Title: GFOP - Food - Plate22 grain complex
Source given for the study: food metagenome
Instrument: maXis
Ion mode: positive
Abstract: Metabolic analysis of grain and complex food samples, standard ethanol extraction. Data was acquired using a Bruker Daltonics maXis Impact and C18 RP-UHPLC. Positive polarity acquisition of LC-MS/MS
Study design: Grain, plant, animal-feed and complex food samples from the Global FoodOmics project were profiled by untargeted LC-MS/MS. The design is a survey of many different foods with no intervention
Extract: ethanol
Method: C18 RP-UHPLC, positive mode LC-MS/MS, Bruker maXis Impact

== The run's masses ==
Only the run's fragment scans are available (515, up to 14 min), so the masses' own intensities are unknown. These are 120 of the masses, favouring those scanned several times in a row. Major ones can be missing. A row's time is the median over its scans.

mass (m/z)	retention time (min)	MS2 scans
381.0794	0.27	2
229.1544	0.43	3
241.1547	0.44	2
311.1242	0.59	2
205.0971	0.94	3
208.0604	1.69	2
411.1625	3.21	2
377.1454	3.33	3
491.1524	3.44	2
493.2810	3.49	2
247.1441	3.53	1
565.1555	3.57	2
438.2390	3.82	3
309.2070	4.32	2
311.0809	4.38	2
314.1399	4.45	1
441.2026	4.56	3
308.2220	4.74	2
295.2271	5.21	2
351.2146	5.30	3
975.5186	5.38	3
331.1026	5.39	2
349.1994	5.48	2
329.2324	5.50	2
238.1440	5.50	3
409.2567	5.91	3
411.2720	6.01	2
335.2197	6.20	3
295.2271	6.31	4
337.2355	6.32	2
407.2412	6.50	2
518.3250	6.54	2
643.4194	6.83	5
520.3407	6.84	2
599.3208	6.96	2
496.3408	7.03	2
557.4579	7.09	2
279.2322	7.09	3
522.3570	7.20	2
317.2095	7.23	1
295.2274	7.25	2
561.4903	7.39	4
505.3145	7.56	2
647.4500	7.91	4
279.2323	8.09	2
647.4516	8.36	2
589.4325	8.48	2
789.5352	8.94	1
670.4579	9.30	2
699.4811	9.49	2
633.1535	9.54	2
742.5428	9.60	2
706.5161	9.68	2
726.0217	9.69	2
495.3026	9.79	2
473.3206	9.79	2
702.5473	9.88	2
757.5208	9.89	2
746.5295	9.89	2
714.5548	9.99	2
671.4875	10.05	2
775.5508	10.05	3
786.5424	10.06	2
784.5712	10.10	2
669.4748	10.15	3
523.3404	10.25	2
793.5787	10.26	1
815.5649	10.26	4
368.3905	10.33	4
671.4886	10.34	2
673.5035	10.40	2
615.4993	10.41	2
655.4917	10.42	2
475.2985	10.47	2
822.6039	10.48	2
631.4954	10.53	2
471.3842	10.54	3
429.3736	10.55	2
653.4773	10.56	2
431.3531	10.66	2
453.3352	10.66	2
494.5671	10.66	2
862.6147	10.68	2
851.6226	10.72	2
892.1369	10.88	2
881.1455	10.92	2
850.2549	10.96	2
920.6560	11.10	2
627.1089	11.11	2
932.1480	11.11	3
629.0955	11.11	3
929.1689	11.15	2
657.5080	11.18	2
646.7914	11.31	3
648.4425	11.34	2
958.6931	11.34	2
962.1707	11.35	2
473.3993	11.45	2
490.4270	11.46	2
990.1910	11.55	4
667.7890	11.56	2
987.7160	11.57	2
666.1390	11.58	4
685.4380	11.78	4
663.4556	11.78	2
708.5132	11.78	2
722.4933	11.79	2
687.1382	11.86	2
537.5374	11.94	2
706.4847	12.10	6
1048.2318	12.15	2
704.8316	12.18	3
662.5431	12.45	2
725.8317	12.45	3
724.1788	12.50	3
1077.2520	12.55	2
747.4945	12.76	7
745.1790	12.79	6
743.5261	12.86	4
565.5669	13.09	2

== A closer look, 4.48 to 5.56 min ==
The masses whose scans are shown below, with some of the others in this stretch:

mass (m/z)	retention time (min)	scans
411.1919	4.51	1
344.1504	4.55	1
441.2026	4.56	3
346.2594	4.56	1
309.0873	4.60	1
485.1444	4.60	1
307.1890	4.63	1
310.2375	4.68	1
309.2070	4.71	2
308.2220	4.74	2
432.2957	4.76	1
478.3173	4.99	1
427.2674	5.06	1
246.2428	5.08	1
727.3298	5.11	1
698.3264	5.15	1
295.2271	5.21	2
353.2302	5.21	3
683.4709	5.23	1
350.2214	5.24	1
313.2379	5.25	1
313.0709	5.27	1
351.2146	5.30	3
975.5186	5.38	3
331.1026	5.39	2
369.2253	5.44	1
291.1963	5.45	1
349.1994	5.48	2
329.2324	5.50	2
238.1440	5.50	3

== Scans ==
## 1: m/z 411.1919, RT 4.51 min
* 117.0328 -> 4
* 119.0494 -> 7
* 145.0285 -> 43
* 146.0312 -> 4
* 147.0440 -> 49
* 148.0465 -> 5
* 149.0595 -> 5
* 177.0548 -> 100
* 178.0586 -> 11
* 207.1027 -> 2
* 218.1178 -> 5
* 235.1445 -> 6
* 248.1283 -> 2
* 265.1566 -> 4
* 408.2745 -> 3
Likely COc1cc(C=CC(=O)NCCCCNC(=O)C=Cc2ccc(O)cc2)ccc1O (C23H26N2O5, [M+H]+). Confidence 0.72. Class: Cinnamic acids and derivatives.
Ranked candidates for C23H26N2O5 [M+H]+: 0.72 COc1cc(C=CC(=O)NCCCCNC(=O)C=Cc2ccc(O)cc2)ccc1O; 0.04 Coumaroyl feruloylputrescine, COc1cc(C=CC(=O)N(CCCCN)C(=O)C=Cc2ccc(O)cc2)ccc1O; 0.24 none of these
Assigned peaks: 117.0328: C8H5O+; 119.0494: C8H7O+; 145.0285: C9H5O2+; 147.0440: C9H7O2+ coumaroyl acylium; 149.0595: C9H9O2+; 177.0548: C10H9O3+ feruloyl acylium; 218.1178: C13H16NO2+; 235.1445: C13H19N2O2+

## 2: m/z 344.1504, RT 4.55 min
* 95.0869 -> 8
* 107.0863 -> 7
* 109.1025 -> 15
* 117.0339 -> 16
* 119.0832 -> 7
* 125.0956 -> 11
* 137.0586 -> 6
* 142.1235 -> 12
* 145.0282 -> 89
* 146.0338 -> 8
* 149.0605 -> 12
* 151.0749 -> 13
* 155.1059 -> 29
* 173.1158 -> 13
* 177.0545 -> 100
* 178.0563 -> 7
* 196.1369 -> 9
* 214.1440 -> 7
Likely n-feruloyl-3-methoxytyramine, COc1cc(C=CC(=O)NCCc2ccc(O)c(OC)c2)ccc1O (C19H21NO5, [M+H]+). Confidence 0.86. Class: Cinnamic acids and derivatives.
Ranked candidates for C19H21NO5 [M+H]+: 0.86 n-feruloyl-3-methoxytyramine, COc1cc(C=CC(=O)NCCc2ccc(O)c(OC)c2)ccc1O; 0.14 none of these
Assigned peaks: 107.0863: C8H11+; 117.0339: C8H5O+; 125.0956: C8H13O+; 142.1235: C8H16NO+; 145.0282: C9H5O2+; 149.0605: C9H9O2+; 151.0749: C9H11O2+; 177.0545: C10H9O3+ feruloyl acylium

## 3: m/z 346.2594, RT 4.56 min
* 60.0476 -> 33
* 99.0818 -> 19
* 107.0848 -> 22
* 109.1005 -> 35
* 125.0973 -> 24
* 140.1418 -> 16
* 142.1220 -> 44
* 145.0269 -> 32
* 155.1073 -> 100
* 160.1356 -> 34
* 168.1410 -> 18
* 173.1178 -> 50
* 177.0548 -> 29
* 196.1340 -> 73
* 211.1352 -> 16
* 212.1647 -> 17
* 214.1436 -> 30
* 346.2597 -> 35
C18H36NO5+; most likely C18H35NO5 as [M+H]+. No structure assigned. Confidence 0.84.
Assigned peaks: 107.0848: C8H11+; 109.1005: C8H13+; 142.1220: C8H16NO+; 155.1073: C9H15O2+; 173.1178: C9H17O3+; 212.1647: C12H22NO2+; 214.1436: C11H20NO3+; 346.2597: C18H36NO5+ (precursor)

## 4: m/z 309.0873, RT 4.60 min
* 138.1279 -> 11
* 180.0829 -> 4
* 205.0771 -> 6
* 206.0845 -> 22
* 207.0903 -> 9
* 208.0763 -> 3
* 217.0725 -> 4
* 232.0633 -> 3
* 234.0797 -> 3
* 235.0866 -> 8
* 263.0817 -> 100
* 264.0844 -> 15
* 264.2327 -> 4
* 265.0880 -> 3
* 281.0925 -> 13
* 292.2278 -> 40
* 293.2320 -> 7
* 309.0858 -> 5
[M+H]+ of C17H12N2O4; best candidate, uncertain: Flazin, O=C(O)c1cc2c([nH]c3ccccc32)c(-c2ccc(CO)o2)n1. Confidence 0.53.
Ranked candidates for C17H12N2O4 [M+H]+: 0.53 Flazin, O=C(O)c1cc2c([nH]c3ccccc32)c(-c2ccc(CO)o2)n1; 0.07 O=C1c2ncccc2-c2[nH]c(=O)c3cc(CO)c(CO)cc3c21; 0.04 Chaetominedione, O=c1[nH]c(O)c2cc3ccccc3nc2c1-c1ccc(CO)o1; 0.36 none of these
Assigned peaks: 205.0771: C14H9N2+; 206.0845: C14H10N2+•; 235.0866: C15H11N2O+ loss of C2H2O3; 263.0817: C16H11N2O2+ loss of CH2O2; 281.0925: C16H13N2O3+ loss of CO; 309.0858: C17H13N2O4+ (precursor)

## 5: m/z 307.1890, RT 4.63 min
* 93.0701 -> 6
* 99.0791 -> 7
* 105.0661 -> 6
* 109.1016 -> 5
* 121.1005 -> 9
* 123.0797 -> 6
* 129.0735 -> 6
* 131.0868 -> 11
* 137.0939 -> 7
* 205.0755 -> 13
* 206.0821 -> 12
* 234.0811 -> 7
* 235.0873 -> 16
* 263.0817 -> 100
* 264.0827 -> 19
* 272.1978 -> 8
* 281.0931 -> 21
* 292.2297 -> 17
Low-mass fragments fit 109.1016 C8H13+, 105.0661 C3H9N2O2+, 93.0701 C7H9+.

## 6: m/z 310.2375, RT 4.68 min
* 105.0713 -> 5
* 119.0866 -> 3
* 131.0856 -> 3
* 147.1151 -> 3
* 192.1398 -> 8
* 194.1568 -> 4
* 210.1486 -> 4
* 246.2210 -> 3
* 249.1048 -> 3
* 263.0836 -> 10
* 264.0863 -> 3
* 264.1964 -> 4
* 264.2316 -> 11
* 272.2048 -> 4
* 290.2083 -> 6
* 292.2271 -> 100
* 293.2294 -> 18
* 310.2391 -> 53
Ion formula probably C18H32NO3+. The call may need more than this one scan. Confidence 0.72.
Assigned peaks: 210.1486: C12H20NO2+; 264.2316: C17H30NO+ loss of CH2O2; 292.2271: C18H30NO2+ loss of H2O; 310.2391: C18H32NO3+ (precursor)

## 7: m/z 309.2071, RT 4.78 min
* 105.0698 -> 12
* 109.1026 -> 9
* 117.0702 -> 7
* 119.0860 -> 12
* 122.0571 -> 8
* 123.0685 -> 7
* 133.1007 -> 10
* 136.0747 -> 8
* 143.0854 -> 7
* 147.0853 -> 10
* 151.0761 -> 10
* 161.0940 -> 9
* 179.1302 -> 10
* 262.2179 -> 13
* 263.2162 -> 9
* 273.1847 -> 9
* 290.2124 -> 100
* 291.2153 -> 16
Low-mass fragments fit 151.0761 C9H11O2+, 133.1007 C10H13+, 119.0860 C9H11+, 117.0702 C9H9+, 105.0698 C8H9+.

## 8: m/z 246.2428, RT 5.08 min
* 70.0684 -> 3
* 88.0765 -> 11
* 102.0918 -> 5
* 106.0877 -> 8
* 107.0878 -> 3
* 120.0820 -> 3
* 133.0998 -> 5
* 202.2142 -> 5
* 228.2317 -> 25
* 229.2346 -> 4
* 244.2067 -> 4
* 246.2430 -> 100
Composition C14H32NO2+; not identified further. This scan alone may not settle the call. Confidence 0.98.
Assigned peaks: 228.2317: C14H30NO+ loss of H2O; 246.2430: C14H32NO2+ (precursor)

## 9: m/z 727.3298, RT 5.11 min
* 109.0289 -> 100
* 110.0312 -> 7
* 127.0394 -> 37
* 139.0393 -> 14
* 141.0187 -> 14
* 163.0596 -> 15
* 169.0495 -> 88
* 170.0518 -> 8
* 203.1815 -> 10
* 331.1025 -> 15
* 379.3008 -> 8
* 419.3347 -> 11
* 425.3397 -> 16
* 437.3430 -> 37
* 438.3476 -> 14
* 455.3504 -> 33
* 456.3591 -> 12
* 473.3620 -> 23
Low-mass fragments fit 139.0393 C7H7O3+, 127.0394 C6H7O3+, 109.0289 C6H5O2+.

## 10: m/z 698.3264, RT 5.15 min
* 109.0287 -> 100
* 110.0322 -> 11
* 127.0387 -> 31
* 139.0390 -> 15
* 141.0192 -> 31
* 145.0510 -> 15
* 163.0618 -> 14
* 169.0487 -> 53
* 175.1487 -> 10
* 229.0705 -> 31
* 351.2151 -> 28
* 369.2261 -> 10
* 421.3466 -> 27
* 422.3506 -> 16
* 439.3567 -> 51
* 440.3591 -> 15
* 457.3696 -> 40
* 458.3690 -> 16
Low-mass fragments fit 141.0192 C6H5O4+, 109.0287 C6H5O2+.

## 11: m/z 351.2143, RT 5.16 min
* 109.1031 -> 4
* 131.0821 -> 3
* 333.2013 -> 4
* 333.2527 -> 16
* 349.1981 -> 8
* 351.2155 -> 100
Ion formula probably C18H32NaO5+. This scan alone may not settle the call.

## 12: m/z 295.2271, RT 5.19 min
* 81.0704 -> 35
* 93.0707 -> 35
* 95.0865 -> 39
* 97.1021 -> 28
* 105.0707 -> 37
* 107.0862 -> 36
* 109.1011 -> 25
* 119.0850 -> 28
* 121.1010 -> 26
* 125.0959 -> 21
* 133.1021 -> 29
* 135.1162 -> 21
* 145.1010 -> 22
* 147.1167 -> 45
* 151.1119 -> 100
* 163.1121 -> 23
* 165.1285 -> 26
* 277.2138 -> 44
C18H31O3+; most likely C18H30O3 as [M+H]+. No structure assigned. Confidence 0.87.
Assigned peaks: 81.0704: C6H9+; 93.0707: C7H9+; 95.0865: C7H11+; 97.1021: C7H13+; 105.0707: C8H9+; 107.0862: C8H11+; 109.1011: C8H13+; 119.0850: C9H11+; 121.1010: C9H13+; 125.0959: C8H13O+; 133.1021: C10H13+; 135.1162: C10H15+; 145.1010: C11H13+; 147.1167: C11H15+; 151.1119: C10H15O+; 163.1121: C11H15O+; 165.1285: C11H17O+

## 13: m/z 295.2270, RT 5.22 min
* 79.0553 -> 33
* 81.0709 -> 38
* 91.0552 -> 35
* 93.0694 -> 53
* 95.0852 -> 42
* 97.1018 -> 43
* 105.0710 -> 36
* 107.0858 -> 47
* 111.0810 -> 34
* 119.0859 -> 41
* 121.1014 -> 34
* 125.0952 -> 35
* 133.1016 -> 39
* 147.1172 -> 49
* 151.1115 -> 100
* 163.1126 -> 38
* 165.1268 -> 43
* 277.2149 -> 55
C18H31O3+; most likely C18H30O3 as [M+H]+. No structure assigned. Confidence 0.93. Class: Fatty Acyls.
Assigned peaks: 79.0553: C6H7+; 81.0709: C6H9+; 91.0552: C7H7+; 93.0694: C7H9+; 95.0852: C7H11+; 97.1018: C7H13+; 105.0710: C8H9+; 107.0858: C8H11+; 111.0810: C7H11O+; 119.0859: C9H11+; 121.1014: C9H13+; 133.1016: C10H13+; 147.1172: C11H15+; 151.1115: C10H15O+; 163.1126: C11H15O+; 165.1268: C11H17O+

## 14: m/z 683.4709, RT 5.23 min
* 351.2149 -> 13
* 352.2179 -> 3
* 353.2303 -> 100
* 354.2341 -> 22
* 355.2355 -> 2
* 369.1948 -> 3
Ion formula probably C36H68NaO10+. Confidence 0.52.
Assigned peaks: 351.2149: C18H32NaO5+; 353.2303: C18H34NaO5+

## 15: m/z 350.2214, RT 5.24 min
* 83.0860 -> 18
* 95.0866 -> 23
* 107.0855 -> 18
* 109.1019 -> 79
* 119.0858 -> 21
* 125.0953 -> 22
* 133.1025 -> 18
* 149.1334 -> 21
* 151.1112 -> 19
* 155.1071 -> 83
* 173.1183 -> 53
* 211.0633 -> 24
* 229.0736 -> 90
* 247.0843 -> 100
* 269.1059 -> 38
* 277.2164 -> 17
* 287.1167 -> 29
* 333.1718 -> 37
Low-mass fragments fit 173.1183 C9H17O3+, 155.1071 C9H15O2+, 149.1334 C11H17+, 119.0858 C9H11+, 109.1019 C8H13+, 107.0855 C8H11+, 83.0860 C6H11+.

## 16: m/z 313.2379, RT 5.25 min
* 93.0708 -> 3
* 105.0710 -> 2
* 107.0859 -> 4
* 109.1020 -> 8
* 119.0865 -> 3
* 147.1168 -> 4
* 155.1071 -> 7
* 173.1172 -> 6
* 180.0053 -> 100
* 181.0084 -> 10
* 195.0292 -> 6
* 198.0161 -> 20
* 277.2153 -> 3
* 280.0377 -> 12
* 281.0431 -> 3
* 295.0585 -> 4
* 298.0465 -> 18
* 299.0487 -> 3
Ion formula probably C18H33O4+. This ion alone may not settle the call. Some main peaks are unassigned, so the spectrum may be mixed.

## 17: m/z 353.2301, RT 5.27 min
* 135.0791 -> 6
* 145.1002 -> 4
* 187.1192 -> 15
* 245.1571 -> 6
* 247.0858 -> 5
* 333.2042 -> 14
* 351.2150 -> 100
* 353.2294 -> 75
Ion formula probably C18H34NaO5+. This scan alone may not settle the call.

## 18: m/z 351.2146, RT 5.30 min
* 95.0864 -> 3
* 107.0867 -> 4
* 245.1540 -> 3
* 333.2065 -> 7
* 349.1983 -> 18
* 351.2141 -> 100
Ion formula probably C18H32NaO5+.

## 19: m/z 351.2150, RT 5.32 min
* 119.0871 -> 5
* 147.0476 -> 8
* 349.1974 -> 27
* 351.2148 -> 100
Ion formula probably C18H32NaO5+. This scan alone may not settle the call.

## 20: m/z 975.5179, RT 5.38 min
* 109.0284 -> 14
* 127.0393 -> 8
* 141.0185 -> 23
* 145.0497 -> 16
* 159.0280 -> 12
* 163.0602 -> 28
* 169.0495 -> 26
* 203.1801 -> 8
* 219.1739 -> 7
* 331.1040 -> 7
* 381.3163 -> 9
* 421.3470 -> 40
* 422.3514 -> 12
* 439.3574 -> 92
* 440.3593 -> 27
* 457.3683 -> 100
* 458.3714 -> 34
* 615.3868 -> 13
C48H79O20+; most likely C48H78O20 as [M+H]+. No structure assigned. Confidence 0.96.
Assigned peaks: 109.0284: C6H5O2+; 127.0393: C6H7O3+; 141.0185: C6H5O4+; 145.0497: C6H9O4+; 163.0602: C6H11O5+; 169.0495: C8H9O4+; 203.1801: C15H23+; 219.1739: C15H23O+; 331.1040: C14H19O9+; 381.3163: C27H41O+; 421.3470: C30H45O+; 439.3574: C30H47O2+; 457.3683: C30H49O3+; 615.3868: C36H55O8+

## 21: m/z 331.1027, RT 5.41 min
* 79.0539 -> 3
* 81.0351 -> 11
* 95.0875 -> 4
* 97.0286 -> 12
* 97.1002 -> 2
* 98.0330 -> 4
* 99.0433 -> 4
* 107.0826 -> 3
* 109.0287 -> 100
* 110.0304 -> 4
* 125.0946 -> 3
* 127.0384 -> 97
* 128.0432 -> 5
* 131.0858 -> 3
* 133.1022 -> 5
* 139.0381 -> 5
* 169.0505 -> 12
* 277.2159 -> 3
Composition C14H19O9+; not identified further. Confidence 1.00. Class: Carboxylic acids and derivatives.
Ranked candidates for C14H20O10 [M+H-H2O]+: 0.18 CC(=O)OCC1OC(O)C(OC(C)=O)C(OC(C)=O)C1OC(C)=O; 0.82 none of these
Assigned peaks: 97.0286: C5H5O2+; 109.0287: C6H5O2+; 127.0384: C6H7O3+; 133.1022: C10H13+; 169.0505: C8H9O4+

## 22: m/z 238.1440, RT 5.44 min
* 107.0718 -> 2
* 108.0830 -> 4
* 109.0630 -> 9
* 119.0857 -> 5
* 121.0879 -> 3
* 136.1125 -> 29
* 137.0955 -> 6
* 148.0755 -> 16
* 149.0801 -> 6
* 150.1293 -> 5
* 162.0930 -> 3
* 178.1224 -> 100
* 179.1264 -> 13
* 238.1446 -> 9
C13H20NO3+; most likely C13H19NO3 as [M+H]+. No structure assigned. Confidence 0.85.
Assigned peaks: 119.0857: C9H11+; 136.1125: C9H14N+; 137.0955: C9H13O+; 148.0755: C9H10NO+ loss of C4H10O2; 178.1224: C11H16NO+ loss of C2H4O2; 238.1446: C13H20NO3+ (precursor)

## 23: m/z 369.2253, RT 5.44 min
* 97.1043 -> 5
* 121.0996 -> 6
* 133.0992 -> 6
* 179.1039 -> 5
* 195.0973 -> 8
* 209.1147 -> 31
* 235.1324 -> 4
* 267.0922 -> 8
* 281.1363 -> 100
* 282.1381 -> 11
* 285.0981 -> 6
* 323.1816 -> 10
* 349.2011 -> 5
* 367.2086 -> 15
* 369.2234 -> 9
Composition C18H34NaO6+; not identified further. Confidence 0.99.
Assigned peaks: 179.1039: C9H16NaO2+; 209.1147: C10H18NaO3+; 281.1363: C13H22NaO5+ loss of C5H12O; 369.2234: C18H34NaO6+ (precursor)

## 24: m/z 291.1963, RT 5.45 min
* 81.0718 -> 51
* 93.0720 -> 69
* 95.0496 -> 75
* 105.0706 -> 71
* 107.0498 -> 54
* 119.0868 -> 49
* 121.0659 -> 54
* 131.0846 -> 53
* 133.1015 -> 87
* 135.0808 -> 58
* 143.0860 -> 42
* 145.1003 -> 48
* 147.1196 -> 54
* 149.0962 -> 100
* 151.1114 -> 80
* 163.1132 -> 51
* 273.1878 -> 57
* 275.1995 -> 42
Composition C18H27O3+; not identified further. Confidence 0.99.
Assigned peaks: 95.0496: C6H7O+; 105.0706: C8H9+; 107.0498: C7H7O+; 121.0659: C8H9O+; 133.1015: C10H13+; 135.0808: C9H11O+; 143.0860: C11H11+; 149.0962: C10H13O+; 151.1114: C10H15O+

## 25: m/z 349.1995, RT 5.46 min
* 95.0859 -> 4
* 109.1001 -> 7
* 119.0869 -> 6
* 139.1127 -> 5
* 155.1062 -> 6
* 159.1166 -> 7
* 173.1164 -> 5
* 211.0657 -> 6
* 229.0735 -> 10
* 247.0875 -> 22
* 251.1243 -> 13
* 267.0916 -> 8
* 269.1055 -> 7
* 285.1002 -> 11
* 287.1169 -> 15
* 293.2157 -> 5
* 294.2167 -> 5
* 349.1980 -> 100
Ion formula probably C18H30NaO5+. The call may need more than this one scan.

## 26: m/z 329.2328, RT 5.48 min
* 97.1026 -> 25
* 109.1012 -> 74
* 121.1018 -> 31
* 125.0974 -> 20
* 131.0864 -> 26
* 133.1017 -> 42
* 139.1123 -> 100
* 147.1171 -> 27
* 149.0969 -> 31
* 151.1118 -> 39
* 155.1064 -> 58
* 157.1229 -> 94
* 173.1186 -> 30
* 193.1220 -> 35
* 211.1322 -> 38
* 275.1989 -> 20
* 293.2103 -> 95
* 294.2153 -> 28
C18H33O5+; most likely C18H32O5 as [M+H]+. No structure assigned. Confidence 0.81.
Assigned peaks: 109.1012: C8H13+; 121.1018: C9H13+; 131.0864: C10H11+; 133.1017: C10H13+; 139.1123: C9H15O+; 147.1171: C11H15+; 149.0969: C10H13O+; 151.1118: C10H15O+; 155.1064: C9H15O2+; 157.1229: C9H17O2+; 211.1322: C12H19O3+; 293.2103: C18H29O3+ loss of 2 H2O

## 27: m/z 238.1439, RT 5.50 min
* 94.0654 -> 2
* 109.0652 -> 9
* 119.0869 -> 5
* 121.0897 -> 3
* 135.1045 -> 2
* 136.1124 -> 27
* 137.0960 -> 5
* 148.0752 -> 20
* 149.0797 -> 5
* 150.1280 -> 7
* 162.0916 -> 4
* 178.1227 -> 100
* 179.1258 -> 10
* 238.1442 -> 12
C13H20NO3+; most likely C13H19NO3 as [M+H]+. No structure assigned. Confidence 0.86.
Assigned peaks: 109.0652: C7H9O+; 136.1124: C9H14N+; 137.0960: C9H13O+; 148.0752: C9H10NO+ loss of C4H10O2; 150.1280: C10H16N+ loss of C3H4O3; 178.1227: C11H16NO+ loss of C2H4O2; 238.1442: C13H20NO3+ (precursor)

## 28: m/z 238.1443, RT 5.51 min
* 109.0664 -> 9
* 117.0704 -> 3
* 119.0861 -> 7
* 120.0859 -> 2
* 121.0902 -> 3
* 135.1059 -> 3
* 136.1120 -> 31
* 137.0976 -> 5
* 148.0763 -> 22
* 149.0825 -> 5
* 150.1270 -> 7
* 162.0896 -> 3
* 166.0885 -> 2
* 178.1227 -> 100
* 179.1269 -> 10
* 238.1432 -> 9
C13H20NO3+; most likely C13H19NO3 as [M+H]+. No structure assigned. Confidence 0.88.
Assigned peaks: 119.0861: C9H11+; 136.1120: C9H14N+; 148.0763: C9H10NO+ loss of C4H10O2; 150.1270: C10H16N+ loss of C3H4O3; 178.1227: C11H16NO+ loss of C2H4O2; 238.1432: C13H20NO3+ (precursor)

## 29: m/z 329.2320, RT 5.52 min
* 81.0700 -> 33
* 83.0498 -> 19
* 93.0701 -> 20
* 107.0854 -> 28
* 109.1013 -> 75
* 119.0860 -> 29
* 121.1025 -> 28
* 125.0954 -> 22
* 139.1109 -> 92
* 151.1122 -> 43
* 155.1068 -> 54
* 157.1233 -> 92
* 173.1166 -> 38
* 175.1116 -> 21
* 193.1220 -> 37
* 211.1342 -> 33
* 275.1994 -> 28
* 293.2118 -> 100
C18H33O5+; most likely C18H32O5 as [M+H]+. No structure assigned. Confidence 0.81.
Assigned peaks: 81.0700: C6H9+; 83.0498: C5H7O+; 93.0701: C7H9+; 107.0854: C8H11+; 109.1013: C8H13+; 119.0860: C9H11+; 125.0954: C8H13O+; 151.1122: C10H15O+; 155.1068: C9H15O2+; 157.1233: C9H17O2+; 173.1166: C9H17O3+; 175.1116: C12H15O+; 211.1342: C12H19O3+; 293.2118: C18H29O3+ loss of 2 H2O

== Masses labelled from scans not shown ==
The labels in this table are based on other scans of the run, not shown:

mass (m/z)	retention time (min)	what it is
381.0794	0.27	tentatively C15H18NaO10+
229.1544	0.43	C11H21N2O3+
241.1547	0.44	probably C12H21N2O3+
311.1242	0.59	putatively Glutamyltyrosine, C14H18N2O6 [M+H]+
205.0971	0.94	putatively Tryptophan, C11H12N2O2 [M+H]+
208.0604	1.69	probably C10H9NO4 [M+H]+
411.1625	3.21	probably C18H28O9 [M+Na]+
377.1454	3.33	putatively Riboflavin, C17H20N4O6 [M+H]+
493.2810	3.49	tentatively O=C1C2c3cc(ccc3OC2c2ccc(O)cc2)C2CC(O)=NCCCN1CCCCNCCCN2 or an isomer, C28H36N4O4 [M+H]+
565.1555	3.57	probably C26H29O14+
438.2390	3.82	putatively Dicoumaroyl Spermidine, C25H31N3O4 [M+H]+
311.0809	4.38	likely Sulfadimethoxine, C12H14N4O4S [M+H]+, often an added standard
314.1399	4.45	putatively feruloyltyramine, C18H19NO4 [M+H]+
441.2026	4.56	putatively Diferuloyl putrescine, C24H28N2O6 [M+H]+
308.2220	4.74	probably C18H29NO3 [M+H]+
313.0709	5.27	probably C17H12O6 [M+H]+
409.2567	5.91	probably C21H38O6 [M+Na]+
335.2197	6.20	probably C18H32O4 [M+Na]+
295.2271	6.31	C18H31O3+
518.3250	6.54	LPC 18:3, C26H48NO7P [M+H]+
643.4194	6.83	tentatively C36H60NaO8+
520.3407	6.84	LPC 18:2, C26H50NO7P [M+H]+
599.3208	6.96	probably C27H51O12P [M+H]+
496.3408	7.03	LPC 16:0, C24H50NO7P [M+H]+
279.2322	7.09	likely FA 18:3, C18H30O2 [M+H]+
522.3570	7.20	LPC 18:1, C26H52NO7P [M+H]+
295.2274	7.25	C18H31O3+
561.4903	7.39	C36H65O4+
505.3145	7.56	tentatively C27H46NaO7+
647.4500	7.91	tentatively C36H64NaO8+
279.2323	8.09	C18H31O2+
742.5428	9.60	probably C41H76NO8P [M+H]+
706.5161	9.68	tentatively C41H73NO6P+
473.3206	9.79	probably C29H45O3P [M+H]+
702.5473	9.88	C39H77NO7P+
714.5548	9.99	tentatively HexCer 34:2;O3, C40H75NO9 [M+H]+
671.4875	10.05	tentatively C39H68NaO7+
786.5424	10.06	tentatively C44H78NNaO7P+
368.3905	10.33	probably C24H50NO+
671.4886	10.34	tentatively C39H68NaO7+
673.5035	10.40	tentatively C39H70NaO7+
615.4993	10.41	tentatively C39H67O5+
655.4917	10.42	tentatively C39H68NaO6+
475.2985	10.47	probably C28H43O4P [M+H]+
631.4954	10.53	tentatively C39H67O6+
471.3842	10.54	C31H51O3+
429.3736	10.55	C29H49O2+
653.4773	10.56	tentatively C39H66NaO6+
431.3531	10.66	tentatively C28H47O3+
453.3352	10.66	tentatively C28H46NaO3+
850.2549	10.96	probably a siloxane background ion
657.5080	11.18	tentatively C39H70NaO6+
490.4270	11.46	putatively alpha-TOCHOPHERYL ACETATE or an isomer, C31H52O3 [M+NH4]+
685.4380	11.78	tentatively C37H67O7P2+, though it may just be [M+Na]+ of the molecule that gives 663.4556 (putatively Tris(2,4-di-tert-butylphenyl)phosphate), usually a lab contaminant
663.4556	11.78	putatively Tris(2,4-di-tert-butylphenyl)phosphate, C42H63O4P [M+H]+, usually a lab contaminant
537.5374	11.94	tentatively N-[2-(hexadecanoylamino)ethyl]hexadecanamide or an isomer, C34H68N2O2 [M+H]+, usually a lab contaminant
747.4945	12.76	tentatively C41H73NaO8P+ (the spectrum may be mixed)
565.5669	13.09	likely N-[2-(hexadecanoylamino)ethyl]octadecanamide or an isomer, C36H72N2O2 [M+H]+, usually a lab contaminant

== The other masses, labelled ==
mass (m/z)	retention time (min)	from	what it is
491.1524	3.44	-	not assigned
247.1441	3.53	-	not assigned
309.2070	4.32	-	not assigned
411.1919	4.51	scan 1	likely COc1cc(C=CC(=O)NCCCCNC(=O)C=Cc2ccc(O)cc2)ccc1O, C23H26N2O5 [M+H]+
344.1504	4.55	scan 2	likely n-feruloyl-3-methoxytyramine, C19H21NO5 [M+H]+
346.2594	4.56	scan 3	probably C18H35NO5 [M+H]+
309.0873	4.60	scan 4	tentatively Flazin, C17H12N2O4 [M+H]+
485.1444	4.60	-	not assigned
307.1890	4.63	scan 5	not assigned
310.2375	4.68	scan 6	tentatively C18H32NO3+
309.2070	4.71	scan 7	not assigned
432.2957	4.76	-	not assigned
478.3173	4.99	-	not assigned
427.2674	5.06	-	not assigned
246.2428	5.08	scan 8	probably C14H32NO2+
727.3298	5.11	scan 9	not assigned
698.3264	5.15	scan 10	not assigned
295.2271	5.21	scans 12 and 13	probably C18H30O3 [M+H]+
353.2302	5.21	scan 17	tentatively C18H34NaO5+
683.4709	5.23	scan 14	tentatively C36H68NaO10+
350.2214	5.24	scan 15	not assigned
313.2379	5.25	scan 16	tentatively C18H33O4+ (the spectrum may be mixed)
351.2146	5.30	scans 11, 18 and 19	tentatively C18H32NaO5+
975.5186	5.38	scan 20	probably C48H78O20 [M+H]+
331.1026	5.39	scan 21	C14H19O9+
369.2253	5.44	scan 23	C18H34NaO6+
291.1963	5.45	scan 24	C18H27O3+
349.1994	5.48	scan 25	tentatively C18H30NaO5+
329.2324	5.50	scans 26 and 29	probably C18H32O5 [M+H]+
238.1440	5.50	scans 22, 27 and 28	probably C13H19NO3 [M+H]+
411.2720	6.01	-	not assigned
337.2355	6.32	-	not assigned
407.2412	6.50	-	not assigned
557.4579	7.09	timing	probably [2M+H]+ of the molecule that gives 279.2322 (likely FA 18:3)
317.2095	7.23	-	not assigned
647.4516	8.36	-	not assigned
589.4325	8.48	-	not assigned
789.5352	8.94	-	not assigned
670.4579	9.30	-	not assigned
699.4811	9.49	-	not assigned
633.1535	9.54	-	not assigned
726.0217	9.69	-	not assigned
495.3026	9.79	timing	probably [M+Na]+ of the molecule that gives 473.3206 (C29H45O3P)
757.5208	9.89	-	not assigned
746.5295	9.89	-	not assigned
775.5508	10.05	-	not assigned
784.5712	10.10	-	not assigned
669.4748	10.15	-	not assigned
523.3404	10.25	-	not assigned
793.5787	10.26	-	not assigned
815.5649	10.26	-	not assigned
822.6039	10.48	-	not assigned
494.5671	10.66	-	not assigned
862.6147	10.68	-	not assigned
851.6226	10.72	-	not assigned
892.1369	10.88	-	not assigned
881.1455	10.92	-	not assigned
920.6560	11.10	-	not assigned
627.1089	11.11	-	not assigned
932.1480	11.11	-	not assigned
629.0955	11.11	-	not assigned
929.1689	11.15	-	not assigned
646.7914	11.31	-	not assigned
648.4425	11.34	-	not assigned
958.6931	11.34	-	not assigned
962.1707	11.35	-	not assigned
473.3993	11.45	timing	probably [M+H]+ of the molecule that gives 490.4270 (putatively alpha-TOCHOPHERYL ACETATE or an isomer)
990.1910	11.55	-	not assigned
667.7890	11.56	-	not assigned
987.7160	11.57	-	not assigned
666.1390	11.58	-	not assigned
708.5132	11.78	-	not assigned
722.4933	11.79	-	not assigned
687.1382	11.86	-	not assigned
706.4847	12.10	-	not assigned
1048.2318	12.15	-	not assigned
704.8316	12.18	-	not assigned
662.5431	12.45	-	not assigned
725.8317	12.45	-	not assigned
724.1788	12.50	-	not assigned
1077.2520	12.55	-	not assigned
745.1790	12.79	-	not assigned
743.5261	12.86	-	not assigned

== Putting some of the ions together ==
- At 7.09 min, 2 masses probably come from one molecule, likely FA 18:3 (C18H30O2): 279.2322 [M+H]+ and 557.4579 [2M+H]+.
- At 9.79 min, 2 masses probably come from one molecule, C29H45O3P: 473.3206 [M+H]+ and 495.3026 [M+Na]+.
- At 11.46 min, 2 masses probably come from one molecule, putatively alpha-TOCHOPHERYL ACETATE or an isomer (C31H52O3): 490.4270 [M+NH4]+ and 473.3993 [M+H]+.